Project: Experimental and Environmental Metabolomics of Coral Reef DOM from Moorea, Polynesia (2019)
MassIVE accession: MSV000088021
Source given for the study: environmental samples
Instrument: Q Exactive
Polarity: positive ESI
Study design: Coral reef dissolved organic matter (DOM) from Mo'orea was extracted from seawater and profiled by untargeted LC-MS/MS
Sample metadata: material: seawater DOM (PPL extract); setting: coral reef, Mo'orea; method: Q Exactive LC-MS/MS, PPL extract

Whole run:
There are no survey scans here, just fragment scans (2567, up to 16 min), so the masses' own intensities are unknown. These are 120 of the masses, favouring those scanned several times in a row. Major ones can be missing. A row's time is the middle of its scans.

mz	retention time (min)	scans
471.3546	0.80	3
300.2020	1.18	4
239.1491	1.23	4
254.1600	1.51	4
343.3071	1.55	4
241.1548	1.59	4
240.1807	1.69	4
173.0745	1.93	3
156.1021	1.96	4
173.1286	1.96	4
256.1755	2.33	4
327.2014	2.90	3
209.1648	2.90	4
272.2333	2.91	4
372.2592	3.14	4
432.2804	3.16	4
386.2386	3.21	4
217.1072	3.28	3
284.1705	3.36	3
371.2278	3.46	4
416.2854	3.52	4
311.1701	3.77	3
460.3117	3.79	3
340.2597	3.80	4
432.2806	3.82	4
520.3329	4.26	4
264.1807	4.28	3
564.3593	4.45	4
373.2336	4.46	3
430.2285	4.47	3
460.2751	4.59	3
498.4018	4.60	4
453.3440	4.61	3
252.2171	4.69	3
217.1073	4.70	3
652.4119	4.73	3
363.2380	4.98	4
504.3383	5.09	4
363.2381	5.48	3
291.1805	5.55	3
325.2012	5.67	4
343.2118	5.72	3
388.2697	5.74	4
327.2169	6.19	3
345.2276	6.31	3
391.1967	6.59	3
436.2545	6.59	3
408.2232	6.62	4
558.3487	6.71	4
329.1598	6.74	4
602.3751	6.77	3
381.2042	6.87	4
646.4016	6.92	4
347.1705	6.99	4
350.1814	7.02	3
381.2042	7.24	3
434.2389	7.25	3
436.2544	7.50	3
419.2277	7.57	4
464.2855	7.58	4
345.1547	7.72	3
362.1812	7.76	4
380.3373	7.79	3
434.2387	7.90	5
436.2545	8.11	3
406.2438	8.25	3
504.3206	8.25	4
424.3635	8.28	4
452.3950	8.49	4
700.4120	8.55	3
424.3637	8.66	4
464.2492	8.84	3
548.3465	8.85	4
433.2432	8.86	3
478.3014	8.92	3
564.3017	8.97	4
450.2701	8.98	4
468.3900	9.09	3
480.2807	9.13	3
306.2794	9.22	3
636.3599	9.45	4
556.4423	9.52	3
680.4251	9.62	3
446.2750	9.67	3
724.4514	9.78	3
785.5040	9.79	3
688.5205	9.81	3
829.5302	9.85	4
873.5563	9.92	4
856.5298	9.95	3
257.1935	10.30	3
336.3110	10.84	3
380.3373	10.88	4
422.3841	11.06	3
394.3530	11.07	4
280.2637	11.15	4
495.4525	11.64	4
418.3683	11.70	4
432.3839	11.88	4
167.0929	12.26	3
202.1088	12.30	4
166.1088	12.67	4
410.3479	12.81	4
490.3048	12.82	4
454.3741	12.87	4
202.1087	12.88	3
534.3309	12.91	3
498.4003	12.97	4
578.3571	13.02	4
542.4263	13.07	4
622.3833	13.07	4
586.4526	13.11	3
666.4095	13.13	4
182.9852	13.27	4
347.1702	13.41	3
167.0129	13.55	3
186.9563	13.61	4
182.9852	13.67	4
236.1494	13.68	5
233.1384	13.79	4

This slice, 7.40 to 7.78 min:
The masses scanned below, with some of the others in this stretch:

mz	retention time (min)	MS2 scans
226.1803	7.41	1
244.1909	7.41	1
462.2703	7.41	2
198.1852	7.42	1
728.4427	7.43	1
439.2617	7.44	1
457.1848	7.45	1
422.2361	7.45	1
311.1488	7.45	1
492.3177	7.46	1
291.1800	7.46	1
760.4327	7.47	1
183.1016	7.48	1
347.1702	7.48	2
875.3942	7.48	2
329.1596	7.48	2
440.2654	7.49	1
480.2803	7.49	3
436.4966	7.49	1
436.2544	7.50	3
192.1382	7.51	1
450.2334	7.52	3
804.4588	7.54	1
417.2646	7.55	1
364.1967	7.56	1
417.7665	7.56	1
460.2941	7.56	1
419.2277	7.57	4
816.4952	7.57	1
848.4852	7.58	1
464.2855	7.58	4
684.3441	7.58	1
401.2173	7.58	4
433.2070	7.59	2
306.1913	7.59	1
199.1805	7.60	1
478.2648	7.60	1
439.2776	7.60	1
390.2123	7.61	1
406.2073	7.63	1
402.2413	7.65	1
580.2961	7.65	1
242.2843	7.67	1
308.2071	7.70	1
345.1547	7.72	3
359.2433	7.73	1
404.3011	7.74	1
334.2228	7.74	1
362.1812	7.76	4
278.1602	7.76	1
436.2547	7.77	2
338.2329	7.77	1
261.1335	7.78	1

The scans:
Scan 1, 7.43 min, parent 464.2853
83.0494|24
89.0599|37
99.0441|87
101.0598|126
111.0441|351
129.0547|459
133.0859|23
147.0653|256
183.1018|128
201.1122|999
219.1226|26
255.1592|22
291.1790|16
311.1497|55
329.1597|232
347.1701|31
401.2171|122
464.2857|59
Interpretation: C22H42NO9+; most likely C22H38O9 as [M+NH4]+. No structure assigned. Confidence 0.83.
Fragment ions: 464.2857 C22H42NO9+ (precursor) | 401.2171 C20H33O8+ | 201.1122 C10H17O4+ | 183.1018 C10H15O3+ | 147.0653 C6H11O4+ | 129.0547 C6H9O3+ | 111.0441 C6H7O2+ | 101.0598 C5H9O2+ | 99.0441 C5H7O2+

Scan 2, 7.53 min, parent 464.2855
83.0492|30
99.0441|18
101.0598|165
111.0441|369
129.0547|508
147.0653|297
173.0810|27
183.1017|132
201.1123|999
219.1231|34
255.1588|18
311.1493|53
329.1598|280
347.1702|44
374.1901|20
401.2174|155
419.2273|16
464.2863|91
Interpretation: C22H42NO9+; most likely C22H38O9 as [M+NH4]+. No structure assigned. Confidence 0.83.
Fragment ions: 464.2863 C22H42NO9+ (precursor) | 401.2174 C20H33O8+ | 347.1702 C16H27O8+ (loss of C6H15NO) | 201.1123 C10H17O4+ | 183.1017 C10H15O3+ | 147.0653 C6H11O4+ | 129.0547 C6H9O3+ | 111.0441 C6H7O2+ | 101.0598 C5H9O2+

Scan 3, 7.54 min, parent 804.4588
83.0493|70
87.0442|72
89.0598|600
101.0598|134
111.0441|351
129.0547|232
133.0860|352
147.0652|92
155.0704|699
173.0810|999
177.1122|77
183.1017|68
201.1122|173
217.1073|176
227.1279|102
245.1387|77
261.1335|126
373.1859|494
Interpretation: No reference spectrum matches. No confident formula. Small ions: 173.0810 C8H13O4+, 155.0704 C8H11O3+, 147.0652 C6H11O4+, 129.0547 C6H9O3+, 111.0441 C6H7O2+, 101.0598 C5H9O2+, 89.0598 C4H9O2+, 87.0442 C4H7O2+, 83.0493 C5H7O+. Often a marker: 89.0598 (polyethylene glycol unit); isomers are possible.

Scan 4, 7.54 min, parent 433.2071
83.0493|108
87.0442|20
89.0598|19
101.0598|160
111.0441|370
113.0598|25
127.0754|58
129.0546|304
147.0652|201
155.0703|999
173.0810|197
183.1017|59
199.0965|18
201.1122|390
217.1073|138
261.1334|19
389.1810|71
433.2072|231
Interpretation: The ion is C20H33O10+. Confidence 0.94.
Fragment ions: 433.2072 C20H33O10+ (precursor) | 389.1810 C18H29O9+ (loss of C2H4O) | 217.1073 C10H17O5+ | 201.1122 C10H17O4+ | 183.1017 C10H15O3+ | 173.0810 C8H13O4+ | 155.0703 C8H11O3+ | 147.0652 C6H11O4+ | 129.0546 C6H9O3+ | 127.0754 C7H11O2+ | 111.0441 C6H7O2+ | 101.0598 C5H9O2+ | 83.0493 C5H7O+

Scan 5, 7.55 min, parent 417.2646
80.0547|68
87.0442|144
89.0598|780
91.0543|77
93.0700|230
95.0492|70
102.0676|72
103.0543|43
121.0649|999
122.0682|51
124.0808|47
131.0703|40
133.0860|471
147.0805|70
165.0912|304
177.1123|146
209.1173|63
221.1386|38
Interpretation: Best ion formula, uncertain: C25H37O5+. Confidence 0.54.
Fragment ions: 209.1173 C12H17O3+ | 165.0912 C10H13O2+ | 147.0805 C10H11O+ | 121.0649 C8H9O+ | 103.0543 C8H7+ | 95.0492 C6H7O+ | 93.0700 C7H9+ | 91.0543 C7H7+ | 87.0442 C4H7O2+

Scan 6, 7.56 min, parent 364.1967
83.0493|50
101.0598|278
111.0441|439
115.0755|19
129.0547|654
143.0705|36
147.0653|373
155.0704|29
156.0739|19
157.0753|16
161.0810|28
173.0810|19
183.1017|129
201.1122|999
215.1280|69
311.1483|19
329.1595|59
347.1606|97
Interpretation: Tentatively 6-[4-(5-carboxypentanoyloxy)butoxy]-6-oxohexanoic acid, O=C(O)CCCCC(=O)OCCCCOC(=O)CCCCC(=O)O or a related isomer (C16H26O8, [M+NH4]+). Confidence 0.51.
Fragment ions: 329.1595 C16H25O7+ (loss of H2O + NH3) | 215.1280 C11H19O4+ (loss of C5H11NO4) | 201.1122 C10H17O4+ (loss of C6H13NO4) | 183.1017 C10H15O3+ (loss of C6H15NO5) | 147.0653 C6H11O4+ | 129.0547 C6H9O3+ | 111.0441 C6H7O2+ | 101.0598 C5H9O2+ | 83.0493 C5H7O+
Ranked candidates for C16H26O8 [M+NH4]+: 6-[4-(5-carboxypentanoyloxy)butoxy]-6-oxohexanoic acid, O=C(O)CCCCC(=O)OCCCCOC(=O)CCCCC(=O)O 0.41 | 6-[3-(5-carboxypentanoyloxy)butoxy]-6-oxohexanoic acid, CC(CCOC(=O)CCCCC(=O)O)OC(=O)CCCCC(=O)O 0.15 | other 0.44

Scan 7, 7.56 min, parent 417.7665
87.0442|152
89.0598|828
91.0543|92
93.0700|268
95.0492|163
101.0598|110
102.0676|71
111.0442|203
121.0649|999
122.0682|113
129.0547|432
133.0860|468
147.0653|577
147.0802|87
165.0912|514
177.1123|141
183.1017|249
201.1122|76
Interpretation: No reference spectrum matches. No confident formula. Small ions: 165.0912 C10H13O2+, 147.0802 C10H11O+, 147.0653 C6H11O4+, 129.0547 C6H9O3+, 121.0649 C8H9O+, 111.0442 C6H7O2+, 101.0598 C5H9O2+, 95.0492 C6H7O+, 93.0700 C7H9+, 91.0543 C7H7+, 89.0598 C4H9O2+, 87.0442 C4H7O2+. Often a marker: 89.0598 (polyethylene glycol unit); isomers are possible.

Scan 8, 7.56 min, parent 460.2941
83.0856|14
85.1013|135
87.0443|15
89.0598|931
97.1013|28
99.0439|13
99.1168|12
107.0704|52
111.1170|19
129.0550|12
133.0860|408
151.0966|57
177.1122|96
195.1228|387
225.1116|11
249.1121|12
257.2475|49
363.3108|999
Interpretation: Likely CCCCCCCCCCCCOCCOCCOCCOCCOS(=O)(=O)O or a close isomer (C20H42O8S, [M+NH4]+). Confidence 0.75.
Fragment ions: 363.3108 C20H43O5+ (loss of H3NO3S) | 257.2475 C16H33O2+ | 195.1228 C8H19O5+ | 177.1122 C8H17O4+ | 151.0966 C6H15O4+ | 107.0704 C4H11O3+ | 89.0598 C4H9O2+ | 85.1013 C6H13+

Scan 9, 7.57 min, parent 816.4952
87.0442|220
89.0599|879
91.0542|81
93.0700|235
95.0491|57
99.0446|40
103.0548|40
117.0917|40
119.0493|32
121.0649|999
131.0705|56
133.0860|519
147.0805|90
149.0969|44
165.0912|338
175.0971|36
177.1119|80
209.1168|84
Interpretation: C38H74NO17+; most likely C38H70O17 as [M+NH4]+. No structure assigned. Confidence 0.76.
Fragment ions: 209.1168 C12H17O3+ | 177.1119 C8H17O4+ | 165.0912 C10H13O2+ | 149.0969 C10H13O+ | 147.0805 C10H11O+ | 131.0705 C6H11O3+ | 121.0649 C8H9O+ | 99.0446 C5H7O2+ | 95.0491 C6H7O+ | 93.0700 C7H9+ | 91.0542 C7H7+ | 89.0599 C4H9O2+ | 87.0442 C4H7O2+
Ranked candidates for C38H70O17 [M+NH4]+: OCCOCCOCCOCCOCCOCCOCCOCCOCCOCCOCCOCCOCCOCCOCCOCCOc1ccccc1 (in silico) 0.21 | other 0.79

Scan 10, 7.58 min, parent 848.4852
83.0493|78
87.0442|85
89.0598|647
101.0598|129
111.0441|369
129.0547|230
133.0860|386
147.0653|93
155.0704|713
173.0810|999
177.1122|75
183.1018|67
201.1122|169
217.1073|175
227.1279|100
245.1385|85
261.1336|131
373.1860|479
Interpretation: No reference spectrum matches. No confident formula. Small ions: 173.0810 C8H13O4+, 155.0704 C8H11O3+, 147.0653 C6H11O4+, 129.0547 C6H9O3+, 111.0441 C6H7O2+, 101.0598 C5H9O2+, 89.0598 C4H9O2+, 87.0442 C4H7O2+, 83.0493 C5H7O+. Often a marker: 89.0598 (polyethylene glycol unit); isomers are possible.

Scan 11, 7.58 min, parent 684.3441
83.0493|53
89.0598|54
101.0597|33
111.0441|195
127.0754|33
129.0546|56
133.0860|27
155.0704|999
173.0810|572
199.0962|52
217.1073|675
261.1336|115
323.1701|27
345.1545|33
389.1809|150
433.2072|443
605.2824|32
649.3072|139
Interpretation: C30H54NO16+; most likely C30H50O16 as [M+NH4]+. No structure assigned. Confidence 0.96.
Fragment ions: 649.3072 C30H49O15+ (loss of H2O + NH3) | 433.2072 C20H33O10+ | 389.1809 C18H29O9+ | 261.1336 C12H21O6+ | 217.1073 C10H17O5+ | 199.0962 C10H15O4+ | 173.0810 C8H13O4+ | 155.0704 C8H11O3+ | 129.0546 C6H9O3+ | 111.0441 C6H7O2+ | 89.0598 C4H9O2+ | 83.0493 C5H7O+

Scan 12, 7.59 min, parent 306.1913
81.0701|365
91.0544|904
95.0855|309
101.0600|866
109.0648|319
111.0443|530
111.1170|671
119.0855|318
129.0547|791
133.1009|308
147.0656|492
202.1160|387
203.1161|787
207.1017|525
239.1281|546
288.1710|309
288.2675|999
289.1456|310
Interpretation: Best ion formula, uncertain: C14H28NO6+. Another ion of the same compound would help confirm this. Confidence 0.77.
Fragment ions: 239.1281 C13H19O4+ | 207.1017 C12H15O3+ | 147.0656 C6H11O4+ (loss of C8H17NO2) | 129.0547 C6H9O3+ (loss of C8H19NO3) | 119.0855 C9H11+ | 111.1170 C8H15+ (loss of C6H13NO6) | 111.0443 C6H7O2+ | 109.0648 C7H9O+ | 101.0600 C5H9O2+ | 95.0855 C7H11+ | 91.0544 C7H7+ | 81.0701 C6H9+

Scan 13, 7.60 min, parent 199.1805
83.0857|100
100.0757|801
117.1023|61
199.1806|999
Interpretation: C11H23N2O+; most likely C11H22N2O as [M+H]+. No structure assigned. Confidence 0.94.
Fragment ions: 199.1806 C11H23N2O+ (precursor) | 117.1023 C5H13N2O+ (loss of C6H10) | 100.0757 C5H10NO+ (loss of C6H13N) | 83.0857 C6H11+ (loss of C5H12N2O)

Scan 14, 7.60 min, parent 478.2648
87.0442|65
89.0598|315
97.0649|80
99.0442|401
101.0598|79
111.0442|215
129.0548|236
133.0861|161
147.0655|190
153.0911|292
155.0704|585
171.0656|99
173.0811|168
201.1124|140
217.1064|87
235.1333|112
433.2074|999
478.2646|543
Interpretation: C22H40NO10+; most likely C22H36O10 as [M+NH4]+. No structure assigned. A better scan would help confirm this. Confidence 0.78.
Fragment ions: 478.2646 C22H40NO10+ (precursor) | 433.2074 C20H33O10+ (loss of C2H7N) | 235.1333 C14H19O3+ | 217.1064 C10H17O5+ | 201.1124 C10H17O4+ | 173.0811 C8H13O4+ | 171.0656 C8H11O4+ | 155.0704 C8H11O3+ | 153.0911 C9H13O2+ | 147.0655 C6H11O4+ | 129.0548 C6H9O3+ | 111.0442 C6H7O2+ | 101.0598 C5H9O2+ | 99.0442 C5H7O2+ | 97.0649 C6H9O+ | 89.0598 C4H9O2+ | 87.0442 C4H7O2+

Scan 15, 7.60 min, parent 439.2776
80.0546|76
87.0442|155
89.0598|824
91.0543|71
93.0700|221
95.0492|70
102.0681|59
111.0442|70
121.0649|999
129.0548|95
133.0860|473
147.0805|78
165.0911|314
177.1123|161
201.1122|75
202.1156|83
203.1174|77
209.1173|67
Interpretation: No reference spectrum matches. No confident formula. Small ions: 165.0911 C10H13O2+, 129.0548 C6H9O3+, 121.0649 C8H9O+, 111.0442 C6H7O2+, 95.0492 C6H7O+, 93.0700 C7H9+, 91.0543 C7H7+, 89.0598 C4H9O2+, 87.0442 C4H7O2+. Often a marker: 89.0598 (polyethylene glycol unit); isomers are possible.

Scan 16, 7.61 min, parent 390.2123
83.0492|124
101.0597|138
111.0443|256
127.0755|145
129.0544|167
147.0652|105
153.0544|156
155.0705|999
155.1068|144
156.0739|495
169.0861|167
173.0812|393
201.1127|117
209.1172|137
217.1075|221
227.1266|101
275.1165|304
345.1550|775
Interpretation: C18H32NO8+; most likely C18H28O8 as [M+NH4]+. No structure assigned. Confidence 0.93.
Fragment ions: 345.1550 C16H25O8+ (loss of C2H7N) | 217.1075 C10H17O5+ (loss of C8H15NO3) | 209.1172 C12H17O3+ (loss of C6H15NO5) | 201.1127 C10H17O4+ (loss of C8H15NO4) | 173.0812 C8H13O4+ | 169.0861 C9H13O3+ | 155.1068 C9H15O2+ | 155.0705 C8H11O3+ | 153.0544 C8H9O3+ | 147.0652 C6H11O4+ | 129.0544 C6H9O3+ | 127.0755 C7H11O2+ | 111.0443 C6H7O2+ | 101.0597 C5H9O2+ | 83.0492 C5H7O+

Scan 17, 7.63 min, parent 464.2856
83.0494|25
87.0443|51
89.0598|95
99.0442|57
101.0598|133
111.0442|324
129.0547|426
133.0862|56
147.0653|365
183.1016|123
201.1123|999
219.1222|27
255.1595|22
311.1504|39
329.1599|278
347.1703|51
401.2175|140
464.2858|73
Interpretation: C22H42NO9+; most likely C22H38O9 as [M+NH4]+. No structure assigned. Confidence 0.83.
Fragment ions: 464.2858 C22H42NO9+ (precursor) | 401.2175 C20H33O8+ | 347.1703 C16H27O8+ (loss of C6H15NO) | 201.1123 C10H17O4+ | 183.1016 C10H15O3+ | 147.0653 C6H11O4+ | 129.0547 C6H9O3+ | 111.0442 C6H7O2+ | 101.0598 C5H9O2+ | 99.0442 C5H7O2+ | 89.0598 C4H9O2+ | 87.0443 C4H7O2+

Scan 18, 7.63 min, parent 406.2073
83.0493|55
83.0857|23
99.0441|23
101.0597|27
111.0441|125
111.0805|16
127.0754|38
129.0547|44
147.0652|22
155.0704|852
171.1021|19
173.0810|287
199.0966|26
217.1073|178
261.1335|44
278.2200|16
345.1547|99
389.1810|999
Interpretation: Tentatively 1,4,7,14,17-pentaoxacyclotricosane-8,13,18,23-tetrone, O=C1CCCCC(=O)OCCOC(=O)CCCCC(=O)OCCOCCO1 (C18H28O9, [M+NH4]+). Confidence 0.64.
Fragment ions: 389.1810 C18H29O9+ (loss of NH3) | 345.1547 C16H25O8+ (loss of C2H7NO) | 261.1335 C12H21O6+ (loss of C6H11NO3) | 217.1073 C10H17O5+ (loss of C8H15NO4) | 173.0810 C8H13O4+ | 155.0704 C8H11O3+ | 129.0547 C6H9O3+ | 111.0441 C6H7O2+ | 83.0493 C5H7O+
Ranked candidates for C18H28O9 [M+NH4]+: 1,4,7,14,17-pentaoxacyclotricosane-8,13,18,23-tetrone, O=C1CCCCC(=O)OCCOC(=O)CCCCC(=O)OCCOCCO1 0.64 | other 0.36

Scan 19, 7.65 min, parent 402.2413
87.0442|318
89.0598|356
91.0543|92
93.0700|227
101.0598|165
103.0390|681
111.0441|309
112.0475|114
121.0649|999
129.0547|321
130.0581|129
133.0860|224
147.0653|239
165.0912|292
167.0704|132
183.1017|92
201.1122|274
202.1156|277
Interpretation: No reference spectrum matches. No confident formula. Small ions: 167.0704 C9H11O3+, 165.0912 C10H13O2+, 147.0653 C6H11O4+, 129.0547 C6H9O3+, 121.0649 C8H9O+, 111.0441 C6H7O2+, 103.0390 C4H7O3+, 101.0598 C5H9O2+, 93.0700 C7H9+, 91.0543 C7H7+, 89.0598 C4H9O2+, 87.0442 C4H7O2+. Often a marker: 89.0598 (polyethylene glycol unit); isomers are possible.

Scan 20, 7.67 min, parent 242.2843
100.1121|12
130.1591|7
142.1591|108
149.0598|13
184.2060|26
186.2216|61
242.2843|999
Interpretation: C16H36N, seen as [M]+. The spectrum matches Tetrabutylammonium, CCCC[N+](CCCC)(CCCC)CCCC (MSI level 2).
Fragment ions: 242.2843 C16H36N+ (precursor) | 186.2216 C12H28N+ (loss of C4H8) | 184.2060 C12H26N+ (loss of C4H10) | 142.1591 C9H20N+ (loss of C7H16) | 130.1591 C8H20N+ (loss of C8H16) | 100.1121 C6H14N+ (loss of C10H22)

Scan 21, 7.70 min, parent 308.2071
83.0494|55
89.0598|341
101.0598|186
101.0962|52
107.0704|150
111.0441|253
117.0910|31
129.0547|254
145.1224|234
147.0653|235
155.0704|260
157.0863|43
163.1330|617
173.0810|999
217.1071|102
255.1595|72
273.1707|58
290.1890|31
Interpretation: The ion is C14H30NO6+. Confidence 1.00.
Fragment ions: 273.1707 C14H25O5+ (loss of H2O + NH3) | 255.1595 C14H23O4+ (loss of 2 H2O + NH3) | 163.1330 C8H19O3+ (loss of C6H11NO3) | 157.0863 C8H13O3+ | 155.0704 C8H11O3+ | 147.0653 C6H11O4+ (loss of C8H19NO2) | 145.1224 C8H17O2+ (loss of C6H13NO4) | 129.0547 C6H9O3+ | 111.0441 C6H7O2+ | 107.0704 C4H11O3+ | 101.0962 C6H13O+ | 101.0598 C5H9O2+ | 89.0598 C4H9O2+ | 83.0494 C5H7O+

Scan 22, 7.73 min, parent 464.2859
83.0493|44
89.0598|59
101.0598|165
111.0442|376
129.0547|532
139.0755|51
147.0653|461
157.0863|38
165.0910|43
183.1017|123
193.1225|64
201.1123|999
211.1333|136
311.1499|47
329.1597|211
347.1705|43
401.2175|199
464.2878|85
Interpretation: C22H42NO9+; most likely C22H38O9 as [M+NH4]+. No structure assigned. Confidence 0.82.
Fragment ions: 464.2878 C22H42NO9+ (precursor) | 401.2175 C20H33O8+ | 347.1705 C16H27O8+ (loss of C6H15NO) | 211.1333 C12H19O3+ | 201.1123 C10H17O4+ | 193.1225 C12H17O2+ | 183.1017 C10H15O3+ | 165.0910 C10H13O2+ | 147.0653 C6H11O4+ | 139.0755 C8H11O2+ | 129.0547 C6H9O3+ | 111.0442 C6H7O2+ | 101.0598 C5H9O2+ | 89.0598 C4H9O2+ | 83.0493 C5H7O+

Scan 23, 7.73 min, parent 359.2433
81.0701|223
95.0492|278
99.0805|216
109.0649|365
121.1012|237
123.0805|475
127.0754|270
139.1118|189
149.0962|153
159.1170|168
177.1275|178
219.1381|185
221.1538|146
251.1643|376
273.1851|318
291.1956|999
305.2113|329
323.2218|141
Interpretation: C19H35O6+; most likely C19H34O6 as [M+H]+. No structure assigned. Confidence 0.97.
Fragment ions: 323.2218 C19H31O4+ (loss of 2 H2O) | 305.2113 C19H29O3+ (loss of 3 H2O) | 291.1956 C18H27O3+ | 273.1851 C18H25O2+ | 177.1275 C12H17O+ | 159.1170 C12H15+ | 149.0962 C10H13O+ | 139.1118 C9H15O+ | 127.0754 C7H11O2+ | 123.0805 C8H11O+ | 121.1012 C9H13+ | 109.0649 C7H9O+ | 99.0805 C6H11O+ | 95.0492 C6H7O+ | 81.0701 C6H9+

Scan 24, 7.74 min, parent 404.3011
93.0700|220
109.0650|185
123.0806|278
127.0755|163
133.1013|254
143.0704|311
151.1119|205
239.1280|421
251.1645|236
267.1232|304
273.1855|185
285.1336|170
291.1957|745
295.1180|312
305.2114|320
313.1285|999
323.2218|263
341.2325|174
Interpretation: Best ion formula, uncertain: C21H42NO6+. Another ion of the same compound would help confirm this. Confidence 0.72.
Fragment ions: 341.2325 C19H33O5+ | 323.2218 C19H31O4+ | 305.2114 C19H29O3+ | 291.1957 C18H27O3+ | 273.1855 C18H25O2+ | 151.1119 C10H15O+ | 143.0704 C7H11O3+ | 127.0755 C7H11O2+ | 123.0806 C8H11O+ | 109.0650 C7H9O+ | 93.0700 C7H9+

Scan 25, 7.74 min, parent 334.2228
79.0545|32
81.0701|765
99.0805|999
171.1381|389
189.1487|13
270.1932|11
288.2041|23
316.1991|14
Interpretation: The ion is C16H32NO6+. Confidence 0.99.
Fragment ions: 171.1381 C10H19O2+ (loss of C6H13NO4) | 99.0805 C6H11O+ | 81.0701 C6H9+

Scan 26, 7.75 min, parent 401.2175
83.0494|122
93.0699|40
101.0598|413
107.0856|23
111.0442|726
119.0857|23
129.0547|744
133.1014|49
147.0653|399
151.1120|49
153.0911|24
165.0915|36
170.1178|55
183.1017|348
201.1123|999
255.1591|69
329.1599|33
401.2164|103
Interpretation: The ion is C20H33O8+. Confidence 1.00.
Fragment ions: 401.2164 C20H33O8+ (precursor) | 255.1591 C14H23O4+ (loss of C6H10O4) | 201.1123 C10H17O4+ | 183.1017 C10H15O3+ | 151.1120 C10H15O+ | 147.0653 C6H11O4+ | 129.0547 C6H9O3+ | 111.0442 C6H7O2+ | 101.0598 C5H9O2+ | 93.0699 C7H9+ | 83.0494 C5H7O+

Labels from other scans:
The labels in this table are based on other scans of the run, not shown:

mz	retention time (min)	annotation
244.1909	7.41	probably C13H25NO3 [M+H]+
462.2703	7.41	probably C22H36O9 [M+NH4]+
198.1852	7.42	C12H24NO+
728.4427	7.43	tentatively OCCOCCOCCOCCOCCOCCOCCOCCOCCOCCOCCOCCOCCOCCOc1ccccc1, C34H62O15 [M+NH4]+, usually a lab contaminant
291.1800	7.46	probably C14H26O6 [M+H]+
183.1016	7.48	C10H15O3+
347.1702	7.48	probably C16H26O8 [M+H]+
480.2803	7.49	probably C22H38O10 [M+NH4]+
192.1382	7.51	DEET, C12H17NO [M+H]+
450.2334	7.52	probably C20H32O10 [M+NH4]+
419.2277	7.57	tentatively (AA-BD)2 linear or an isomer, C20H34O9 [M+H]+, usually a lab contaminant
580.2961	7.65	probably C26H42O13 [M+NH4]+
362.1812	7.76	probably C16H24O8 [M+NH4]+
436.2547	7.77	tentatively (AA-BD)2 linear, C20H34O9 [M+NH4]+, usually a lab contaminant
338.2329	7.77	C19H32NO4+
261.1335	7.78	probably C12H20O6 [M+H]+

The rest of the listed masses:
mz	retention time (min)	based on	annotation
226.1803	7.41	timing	probably [M+H-H2O]+ of the molecule that gives 244.1909 (C13H25NO3)
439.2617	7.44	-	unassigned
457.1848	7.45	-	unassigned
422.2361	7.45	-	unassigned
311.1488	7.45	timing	probably [M+H-2H2O]+ of the molecule that gives 347.1702 (C16H26O8)
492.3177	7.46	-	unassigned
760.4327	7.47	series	likely a PEG-type polymer or detergent, one of a series with steps of C2H4O
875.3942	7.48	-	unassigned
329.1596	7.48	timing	probably [M+H-H2O]+ of the molecule that gives 347.1702 (C16H26O8)
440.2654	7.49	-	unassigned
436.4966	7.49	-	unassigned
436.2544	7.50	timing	probably [M+NH4]+ of the molecule that gives 419.2277 (tentatively (AA-BD)2 linear or an isomer), usually a lab contaminant
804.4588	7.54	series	likely a PEG-type polymer or detergent, one of a series with steps of C2H4O
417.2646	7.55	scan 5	tentatively C25H37O5+
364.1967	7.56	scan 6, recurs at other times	tentatively 6-[4-(5-carboxypentanoyloxy)butoxy]-6-oxohexanoic acid or an isomer, C16H26O8 [M+NH4]+, usually a lab contaminant (perhaps background, or a peak's tail)
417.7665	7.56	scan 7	unassigned
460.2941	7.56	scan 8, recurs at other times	likely CCCCCCCCCCCCOCCOCCOCCOCCOS(=O)(=O)O or an isomer, C20H42O8S [M+NH4]+, usually a lab contaminant (perhaps background, or a peak's tail)
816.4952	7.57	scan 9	probably C38H70O17 [M+NH4]+
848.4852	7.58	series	likely a PEG-type polymer or detergent, one of a series with steps of C2H4O
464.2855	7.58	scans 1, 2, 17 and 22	probably C22H38O9 [M+NH4]+
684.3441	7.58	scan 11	probably C30H50O16 [M+NH4]+
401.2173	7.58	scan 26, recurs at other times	C20H33O8+ (perhaps background, or a peak's tail)
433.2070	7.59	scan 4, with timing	probably [M+H]+ of the molecule that gives 450.2334 (C20H32O10)
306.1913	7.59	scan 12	tentatively C14H28NO6+
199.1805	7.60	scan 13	probably C11H22N2O [M+H]+
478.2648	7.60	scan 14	probably C22H36O10 [M+NH4]+, in a PEG-type series, so probably a contaminant
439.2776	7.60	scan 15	unassigned
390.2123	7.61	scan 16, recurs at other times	probably C18H28O8 [M+NH4]+ (perhaps background, or a peak's tail)
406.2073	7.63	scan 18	tentatively 1,4,7,14,17-pentaoxacyclotricosane-8,13,18,23-tetrone, C18H28O9 [M+NH4]+, usually a lab contaminant
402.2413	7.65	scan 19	unassigned
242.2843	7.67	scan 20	putatively Tetrabutylammonium, C16H36N [M]+, usually a lab contaminant
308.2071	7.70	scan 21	C14H30NO6+
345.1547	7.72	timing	probably [M+H]+ of the molecule that gives 362.1812 (C16H24O8)
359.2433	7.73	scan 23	probably C19H34O6 [M+H]+
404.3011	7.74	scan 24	tentatively C21H42NO6+
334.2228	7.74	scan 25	C16H32NO6+
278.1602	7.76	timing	probably [M+NH4]+ of the molecule that gives 261.1335 (C12H20O6)

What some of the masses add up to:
- At 7.41 min, 2 masses probably come from one molecule, C13H25NO3: 244.1909 [M+H]+ and 226.1803 [M+H-H2O]+.
- At 7.48 min, 3 masses probably come from one molecule, C16H26O8: 347.1702 [M+H]+, 329.1596 [M+H-H2O]+ and 311.1488 [M+H-2H2O]+.
- At 7.52 min, 2 masses probably come from one molecule, C20H32O10: 450.2334 [M+NH4]+ and 433.2070 [M+H]+.
- At 7.57 min, 2 masses probably come from one molecule, tentatively (AA-BD)2 linear or an isomer (C20H34O9), usually a lab contaminant: 419.2277 [M+H]+ and 436.2544 [M+NH4]+.
- At 7.76 min, 2 masses probably come from one molecule, C16H24O8: 362.1812 [M+NH4]+ and 345.1547 [M+H]+.
- At 7.78 min, 2 masses probably come from one molecule, C12H20O6: 261.1335 [M+H]+ and 278.1602 [M+NH4]+.